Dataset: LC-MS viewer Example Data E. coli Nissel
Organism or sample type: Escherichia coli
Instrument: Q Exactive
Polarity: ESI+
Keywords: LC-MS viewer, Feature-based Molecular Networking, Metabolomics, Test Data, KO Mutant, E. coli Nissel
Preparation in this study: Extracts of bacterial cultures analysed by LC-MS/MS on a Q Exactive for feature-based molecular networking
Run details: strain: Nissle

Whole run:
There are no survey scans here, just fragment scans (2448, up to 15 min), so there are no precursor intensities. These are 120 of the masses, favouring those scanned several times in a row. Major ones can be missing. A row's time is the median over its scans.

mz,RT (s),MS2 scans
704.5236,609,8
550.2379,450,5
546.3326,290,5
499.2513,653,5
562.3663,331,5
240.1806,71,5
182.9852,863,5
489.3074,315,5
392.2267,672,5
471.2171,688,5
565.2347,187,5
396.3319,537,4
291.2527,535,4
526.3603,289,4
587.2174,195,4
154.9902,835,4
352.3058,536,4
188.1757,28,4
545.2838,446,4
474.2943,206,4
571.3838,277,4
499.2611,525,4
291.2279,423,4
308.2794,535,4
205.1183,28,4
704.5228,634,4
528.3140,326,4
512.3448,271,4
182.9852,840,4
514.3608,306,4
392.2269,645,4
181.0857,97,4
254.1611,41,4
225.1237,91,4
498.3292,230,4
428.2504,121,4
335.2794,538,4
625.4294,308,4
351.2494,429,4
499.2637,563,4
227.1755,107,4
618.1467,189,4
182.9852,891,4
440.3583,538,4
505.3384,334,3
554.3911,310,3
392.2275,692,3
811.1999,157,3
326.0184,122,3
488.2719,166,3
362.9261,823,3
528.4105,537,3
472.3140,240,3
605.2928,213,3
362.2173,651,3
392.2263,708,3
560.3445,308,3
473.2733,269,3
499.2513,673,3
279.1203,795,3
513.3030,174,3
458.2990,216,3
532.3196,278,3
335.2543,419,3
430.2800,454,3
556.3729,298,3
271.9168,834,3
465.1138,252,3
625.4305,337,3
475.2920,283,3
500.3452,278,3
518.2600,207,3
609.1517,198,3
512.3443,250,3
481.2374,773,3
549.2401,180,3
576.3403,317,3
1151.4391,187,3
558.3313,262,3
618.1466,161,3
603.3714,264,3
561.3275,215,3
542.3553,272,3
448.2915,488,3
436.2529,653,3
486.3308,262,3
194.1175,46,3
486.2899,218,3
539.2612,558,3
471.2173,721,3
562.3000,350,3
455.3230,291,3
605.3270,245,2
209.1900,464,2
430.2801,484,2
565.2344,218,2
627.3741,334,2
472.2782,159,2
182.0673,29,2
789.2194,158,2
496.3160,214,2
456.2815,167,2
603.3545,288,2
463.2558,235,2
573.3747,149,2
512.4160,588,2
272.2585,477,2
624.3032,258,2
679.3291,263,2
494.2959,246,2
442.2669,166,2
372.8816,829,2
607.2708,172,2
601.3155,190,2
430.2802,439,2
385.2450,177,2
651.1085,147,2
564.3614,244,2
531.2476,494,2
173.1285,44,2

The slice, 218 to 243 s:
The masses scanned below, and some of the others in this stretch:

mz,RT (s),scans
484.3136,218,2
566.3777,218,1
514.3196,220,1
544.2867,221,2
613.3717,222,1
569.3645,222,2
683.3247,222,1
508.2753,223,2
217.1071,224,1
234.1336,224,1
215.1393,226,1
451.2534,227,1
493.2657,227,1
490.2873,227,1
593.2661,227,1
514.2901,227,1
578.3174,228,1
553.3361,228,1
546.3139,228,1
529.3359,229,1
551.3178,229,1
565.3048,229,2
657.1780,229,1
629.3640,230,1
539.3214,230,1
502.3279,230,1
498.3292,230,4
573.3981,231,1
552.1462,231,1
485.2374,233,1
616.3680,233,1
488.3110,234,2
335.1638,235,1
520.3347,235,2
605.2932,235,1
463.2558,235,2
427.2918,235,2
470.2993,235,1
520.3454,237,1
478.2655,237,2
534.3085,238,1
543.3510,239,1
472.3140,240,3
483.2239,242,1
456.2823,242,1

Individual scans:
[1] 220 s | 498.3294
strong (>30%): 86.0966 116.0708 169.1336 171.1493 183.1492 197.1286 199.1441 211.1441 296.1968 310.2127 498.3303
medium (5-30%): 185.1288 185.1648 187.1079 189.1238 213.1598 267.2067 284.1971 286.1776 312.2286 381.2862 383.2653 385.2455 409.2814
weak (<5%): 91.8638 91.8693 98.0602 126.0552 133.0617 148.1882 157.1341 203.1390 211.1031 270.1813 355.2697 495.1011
C24H44N5O6+; most likely C24H43N5O6 as [M+H]+. No structure assigned. Confidence 0.97. Class: Polypeptides.
Structure candidates for C24H43N5O6 [M+H]+, most likely first: CC(C)CC(NC(=O)C(NC(=O)C1CCCN1C(=O)C(N)C(C)C)C(C)C)C(=O)NC(C)C(=O)O (in silico), p=0.06; CCC(C)C(NC(=O)C(NC(=O)C1CCCN1C(=O)C(N)C(C)C)C(C)C)C(=O)NC(C)C(=O)O (in silico), p=0.04; CC(C)CC(NC(=O)C(NC(=O)C1CCCN1)C(C)C)C(=O)NC(C(=O)NC(C)C(=O)O)C(C)C (in silico), p=0.03; none of these, p=0.87

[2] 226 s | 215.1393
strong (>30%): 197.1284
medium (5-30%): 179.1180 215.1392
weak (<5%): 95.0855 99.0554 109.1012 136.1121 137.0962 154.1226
[M+H]+ of Dethiobiotin (C10H18N2O3); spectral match. CC1NC(=O)NC1CCCCCC(=O)O Regioisomers cannot be ruled out by MS2. (Lipids and lipid-like molecules > Fatty Acyls)

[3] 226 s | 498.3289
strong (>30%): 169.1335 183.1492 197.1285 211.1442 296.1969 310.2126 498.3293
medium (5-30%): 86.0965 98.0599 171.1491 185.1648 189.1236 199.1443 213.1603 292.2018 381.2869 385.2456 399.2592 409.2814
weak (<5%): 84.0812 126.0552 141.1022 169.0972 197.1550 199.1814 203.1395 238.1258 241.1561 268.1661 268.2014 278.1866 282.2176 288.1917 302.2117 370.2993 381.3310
C24H44N5O6+; most likely C24H43N5O6 as [M+H]+. No structure assigned. Confidence 0.99. Class: Polypeptides.
Structure candidates for C24H43N5O6 [M+H]+, most likely first: CC(C)CC(NC(=O)C(NC(=O)C1CCCN1C(=O)C(N)C(C)C)C(C)C)C(=O)NC(C)C(=O)O (in silico), p=0.06; CCC(C)C(NC(=O)C(NC(=O)C1CCCN1C(=O)C(N)C(C)C)C(C)C)C(=O)NC(C)C(=O)O (in silico), p=0.04; CC(C)CC(NC(=O)C(NC(=O)C1CCCN1)C(C)C)C(=O)NC(C(=O)NC(C)C(=O)O)C(C)C (in silico), p=0.03; none of these, p=0.87

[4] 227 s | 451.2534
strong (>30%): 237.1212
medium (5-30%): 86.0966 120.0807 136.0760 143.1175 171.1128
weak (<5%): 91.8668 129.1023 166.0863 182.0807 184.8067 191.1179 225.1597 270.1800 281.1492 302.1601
Appears at about the same time as scan 2, and together they fit one molecule, C10H18N2O3, as [M+H]+ there and [2M+Na]+ here. [2M+Na]+ of C10H18N2O3, probably Dethiobiotin, CC1NC(=O)NC1CCCCCC(=O)O. Confidence 0.87. Class: Fatty Acyls. Another ion of the same compound would help confirm this.

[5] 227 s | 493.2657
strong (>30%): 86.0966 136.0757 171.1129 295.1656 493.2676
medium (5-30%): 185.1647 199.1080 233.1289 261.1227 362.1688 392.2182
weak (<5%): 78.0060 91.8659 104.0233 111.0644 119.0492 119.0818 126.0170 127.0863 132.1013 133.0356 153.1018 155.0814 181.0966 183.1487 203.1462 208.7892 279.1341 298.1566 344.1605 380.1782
Small ions: 171.1129 C8H15N2O2+, 136.0757 C8H10NO+, 86.0966 C5H12N+. Possible markers: 136.0757 (tyrosine immonium), 86.0966 (leucine or isoleucine immonium). Formula candidates: C24H37N4O7+, score 0.09.

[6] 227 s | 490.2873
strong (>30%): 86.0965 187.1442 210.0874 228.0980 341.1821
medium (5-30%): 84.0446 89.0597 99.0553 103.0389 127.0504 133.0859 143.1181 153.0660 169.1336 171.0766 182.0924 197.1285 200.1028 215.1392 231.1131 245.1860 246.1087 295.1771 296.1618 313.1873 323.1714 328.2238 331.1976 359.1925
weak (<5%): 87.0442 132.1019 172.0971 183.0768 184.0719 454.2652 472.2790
C21H40N5O8+; most likely C21H39N5O8 as [M+H]+. No structure assigned. Confidence 0.99.

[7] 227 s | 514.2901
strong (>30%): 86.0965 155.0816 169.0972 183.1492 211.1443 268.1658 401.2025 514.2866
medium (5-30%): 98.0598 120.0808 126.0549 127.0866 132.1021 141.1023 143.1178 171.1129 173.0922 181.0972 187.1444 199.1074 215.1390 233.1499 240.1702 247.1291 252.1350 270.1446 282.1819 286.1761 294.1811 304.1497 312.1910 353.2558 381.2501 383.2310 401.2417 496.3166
Small ions: 173.0922 C7H13N2O3+, 171.1129 C8H15N2O2+, 155.0816 C7H11N2O2+, 141.1023 C7H13N2O+, 86.0965 C5H12N+. Possible markers: 86.0965 (leucine or isoleucine immonium).

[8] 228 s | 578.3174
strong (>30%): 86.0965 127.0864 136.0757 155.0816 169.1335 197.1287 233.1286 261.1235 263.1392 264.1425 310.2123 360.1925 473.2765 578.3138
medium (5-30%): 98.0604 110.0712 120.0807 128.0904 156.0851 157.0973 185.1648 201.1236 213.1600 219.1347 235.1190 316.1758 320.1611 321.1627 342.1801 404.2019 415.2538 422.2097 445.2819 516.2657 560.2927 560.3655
Small ions: 157.0973 C7H13N2O2+, 155.0816 C7H11N2O2+, 136.0757 C8H10NO+, 110.0712 C5H8N3+, 86.0965 C5H12N+. Possible markers: 136.0757 (tyrosine immonium), 86.0965 (leucine or isoleucine immonium).

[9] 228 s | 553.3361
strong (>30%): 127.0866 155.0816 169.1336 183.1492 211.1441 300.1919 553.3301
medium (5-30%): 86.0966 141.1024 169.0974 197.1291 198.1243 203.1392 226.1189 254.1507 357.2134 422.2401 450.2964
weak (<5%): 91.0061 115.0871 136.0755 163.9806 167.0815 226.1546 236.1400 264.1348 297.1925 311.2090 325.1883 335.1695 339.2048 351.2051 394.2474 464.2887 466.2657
Small ions: 169.1336 C9H17N2O+, 169.0974 C8H13N2O2+, 155.0816 C7H11N2O2+, 141.1024 C7H13N2O+, 127.0866 C6H11N2O+.

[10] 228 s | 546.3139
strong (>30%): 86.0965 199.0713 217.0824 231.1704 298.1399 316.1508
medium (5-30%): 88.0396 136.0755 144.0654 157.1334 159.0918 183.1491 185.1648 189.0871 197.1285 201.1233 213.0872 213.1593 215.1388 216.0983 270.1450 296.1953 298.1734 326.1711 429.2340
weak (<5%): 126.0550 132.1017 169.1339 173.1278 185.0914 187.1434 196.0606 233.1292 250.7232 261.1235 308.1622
Ion formula probably C24H44N5O9+. Another ion of the same compound would help confirm this. Confidence 0.78.

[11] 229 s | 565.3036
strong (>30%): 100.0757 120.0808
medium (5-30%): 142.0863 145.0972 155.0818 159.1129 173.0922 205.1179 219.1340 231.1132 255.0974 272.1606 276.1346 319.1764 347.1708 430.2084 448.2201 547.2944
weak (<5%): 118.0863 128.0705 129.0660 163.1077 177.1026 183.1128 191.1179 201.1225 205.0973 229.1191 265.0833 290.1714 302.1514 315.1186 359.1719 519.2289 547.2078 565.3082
Small ions: 173.0922 C7H13N2O3+, 145.0972 C6H13N2O2+, 142.0863 C7H12NO2+, 120.0808 C8H10N+, 100.0757 C5H10NO+. Possible markers: 120.0808 (phenylalanine immonium). Formula candidates: C29H46N2O7P+, score 0.09.

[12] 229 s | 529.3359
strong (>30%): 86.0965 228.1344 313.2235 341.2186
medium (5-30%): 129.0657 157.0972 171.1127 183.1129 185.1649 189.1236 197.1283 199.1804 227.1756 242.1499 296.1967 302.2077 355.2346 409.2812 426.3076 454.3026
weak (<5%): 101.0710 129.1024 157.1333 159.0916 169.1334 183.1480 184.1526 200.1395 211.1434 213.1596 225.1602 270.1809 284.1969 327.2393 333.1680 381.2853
Neutral losses: C2H5NO2 to 454.3026. Small ions: 157.0972 C7H13N2O2+, 129.0657 C5H9N2O2+, 86.0965 C5H12N+. Possible markers: 86.0965 (leucine or isoleucine immonium).

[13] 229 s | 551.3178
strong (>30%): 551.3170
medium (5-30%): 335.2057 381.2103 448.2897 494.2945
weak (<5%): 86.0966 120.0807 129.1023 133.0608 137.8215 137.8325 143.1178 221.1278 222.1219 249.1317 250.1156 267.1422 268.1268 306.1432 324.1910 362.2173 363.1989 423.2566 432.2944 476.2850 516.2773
Small ions: 129.1023 C6H13N2O+, 120.0807 C8H10N+, 86.0966 C5H12N+.

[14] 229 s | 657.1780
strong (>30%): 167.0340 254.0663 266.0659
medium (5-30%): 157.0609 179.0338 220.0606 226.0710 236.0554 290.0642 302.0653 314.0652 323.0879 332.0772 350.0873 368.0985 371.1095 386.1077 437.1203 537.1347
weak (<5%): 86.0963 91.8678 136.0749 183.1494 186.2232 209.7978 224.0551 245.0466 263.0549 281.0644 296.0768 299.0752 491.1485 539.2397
Small ions: 157.0609 C6H9N2O3+. Formula candidates: C27H33N2O17+, score 0.34.

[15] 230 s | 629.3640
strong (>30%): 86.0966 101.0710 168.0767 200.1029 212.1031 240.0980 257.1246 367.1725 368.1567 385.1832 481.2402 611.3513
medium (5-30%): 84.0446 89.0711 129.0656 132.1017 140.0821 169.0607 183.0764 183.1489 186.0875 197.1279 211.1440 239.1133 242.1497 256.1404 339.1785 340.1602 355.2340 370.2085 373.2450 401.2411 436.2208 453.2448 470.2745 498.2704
Neutral losses: H2O to 611.3513. Small ions: 168.0767 C7H10N3O2+, 101.0710 C4H9N2O+, 89.0711 C3H9N2O+, 86.0966 C5H12N+, 84.0446 C4H6NO+. Possible markers: 86.0966 (leucine or isoleucine immonium), 84.0446 (glutamate or glutamine fragment). Formula candidates: C30H50N6NaO7+, score 0.10.

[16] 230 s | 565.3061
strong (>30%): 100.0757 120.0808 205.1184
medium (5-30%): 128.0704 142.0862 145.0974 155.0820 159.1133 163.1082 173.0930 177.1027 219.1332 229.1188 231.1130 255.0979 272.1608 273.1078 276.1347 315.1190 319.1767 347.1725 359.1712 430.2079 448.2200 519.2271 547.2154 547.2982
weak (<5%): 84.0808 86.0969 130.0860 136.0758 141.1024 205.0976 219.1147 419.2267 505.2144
Small ions: 145.0974 C6H13N2O2+, 120.0808 C8H10N+, 100.0757 C5H10NO+. Possible markers: 120.0808 (phenylalanine immonium). Formula candidates: C28H45N4O6S+, score 0.15.

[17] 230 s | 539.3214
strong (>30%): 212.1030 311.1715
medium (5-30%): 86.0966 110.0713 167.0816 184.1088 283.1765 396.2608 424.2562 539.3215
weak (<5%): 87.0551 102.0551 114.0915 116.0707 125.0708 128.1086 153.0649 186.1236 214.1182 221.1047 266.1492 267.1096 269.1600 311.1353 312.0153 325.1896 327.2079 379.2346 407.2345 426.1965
Small ions: 167.0816 C8H11N2O2+, 110.0713 C5H8N3+, 86.0966 C5H12N+.

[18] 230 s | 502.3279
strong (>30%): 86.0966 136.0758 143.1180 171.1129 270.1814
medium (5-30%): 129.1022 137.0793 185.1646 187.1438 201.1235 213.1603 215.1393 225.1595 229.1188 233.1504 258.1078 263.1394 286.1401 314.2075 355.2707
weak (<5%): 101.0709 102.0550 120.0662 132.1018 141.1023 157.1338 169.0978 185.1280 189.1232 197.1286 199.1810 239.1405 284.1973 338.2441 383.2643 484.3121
Small ions: 171.1129 C8H15N2O2+, 143.1180 C7H15N2O+, 136.0758 C8H10NO+, 129.1022 C6H13N2O+, 86.0966 C5H12N+. Possible markers: 136.0758 (tyrosine immonium), 86.0966 (leucine or isoleucine immonium). Formula candidates: C28H44N3O5+, score 0.24.

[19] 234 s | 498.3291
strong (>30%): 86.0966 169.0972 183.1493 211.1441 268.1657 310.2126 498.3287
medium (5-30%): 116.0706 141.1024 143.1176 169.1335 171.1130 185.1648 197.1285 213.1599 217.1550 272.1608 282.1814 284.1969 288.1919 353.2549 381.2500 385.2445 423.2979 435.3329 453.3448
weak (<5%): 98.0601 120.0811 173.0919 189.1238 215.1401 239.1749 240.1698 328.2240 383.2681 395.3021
C24H44N5O6+; most likely C24H43N5O6 as [M+H]+. No structure assigned. Confidence 0.96. Class: Polypeptides.

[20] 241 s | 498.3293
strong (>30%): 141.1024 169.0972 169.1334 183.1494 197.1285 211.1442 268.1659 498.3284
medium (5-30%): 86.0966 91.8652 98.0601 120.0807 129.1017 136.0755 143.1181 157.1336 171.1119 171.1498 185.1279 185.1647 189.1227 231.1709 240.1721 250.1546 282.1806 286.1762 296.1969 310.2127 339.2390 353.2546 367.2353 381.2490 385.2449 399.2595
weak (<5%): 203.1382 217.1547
C24H44N5O6+; most likely C24H43N5O6 as [M+H]+. No structure assigned. Confidence 0.99. Class: Polypeptides.

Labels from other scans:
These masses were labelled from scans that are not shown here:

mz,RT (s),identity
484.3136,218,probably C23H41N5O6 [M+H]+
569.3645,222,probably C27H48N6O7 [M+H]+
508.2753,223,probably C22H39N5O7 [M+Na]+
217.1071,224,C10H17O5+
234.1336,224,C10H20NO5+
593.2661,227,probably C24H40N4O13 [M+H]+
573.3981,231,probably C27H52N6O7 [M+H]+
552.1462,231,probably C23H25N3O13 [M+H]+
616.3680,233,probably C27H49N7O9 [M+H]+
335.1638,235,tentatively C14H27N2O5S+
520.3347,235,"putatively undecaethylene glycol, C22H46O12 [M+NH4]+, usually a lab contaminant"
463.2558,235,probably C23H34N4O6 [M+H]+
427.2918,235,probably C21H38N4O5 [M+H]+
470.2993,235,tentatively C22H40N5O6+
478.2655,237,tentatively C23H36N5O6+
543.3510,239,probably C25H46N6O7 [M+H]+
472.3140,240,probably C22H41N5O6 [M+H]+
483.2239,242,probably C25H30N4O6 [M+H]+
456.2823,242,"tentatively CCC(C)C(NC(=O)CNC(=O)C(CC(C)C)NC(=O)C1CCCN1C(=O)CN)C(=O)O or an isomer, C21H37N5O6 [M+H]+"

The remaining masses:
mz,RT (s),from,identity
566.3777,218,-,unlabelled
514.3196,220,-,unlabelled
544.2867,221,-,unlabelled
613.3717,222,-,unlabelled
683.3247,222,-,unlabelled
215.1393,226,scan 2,"putatively Dethiobiotin, C10H18N2O3 [M+H]+"
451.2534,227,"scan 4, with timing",probably [2M+Na]+ of the molecule that gives 215.1393 (putatively Dethiobiotin)
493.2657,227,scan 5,unlabelled
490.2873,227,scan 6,probably C21H39N5O8 [M+H]+
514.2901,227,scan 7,unlabelled
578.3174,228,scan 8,unlabelled
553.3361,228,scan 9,unlabelled
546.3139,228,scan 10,tentatively C24H44N5O9+
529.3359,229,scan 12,unlabelled
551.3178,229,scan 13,unlabelled
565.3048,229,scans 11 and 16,unlabelled
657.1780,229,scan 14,unlabelled
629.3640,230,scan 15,unlabelled
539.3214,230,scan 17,unlabelled
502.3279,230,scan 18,unlabelled
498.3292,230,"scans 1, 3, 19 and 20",probably C24H43N5O6 [M+H]+
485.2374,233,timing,probably [M+Na]+ of the molecule that gives 463.2558 (C23H34N4O6)
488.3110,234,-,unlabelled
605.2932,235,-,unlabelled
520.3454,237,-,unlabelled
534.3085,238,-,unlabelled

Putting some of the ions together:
- At 226 s, 2 masses probably come from one molecule, putatively Dethiobiotin (C10H18N2O3): 215.1393 [M+H]+ and 451.2534 [2M+Na]+.
- At 235 s, 2 masses probably come from one molecule, C23H34N4O6: 463.2558 [M+H]+ and 485.2374 [M+Na]+.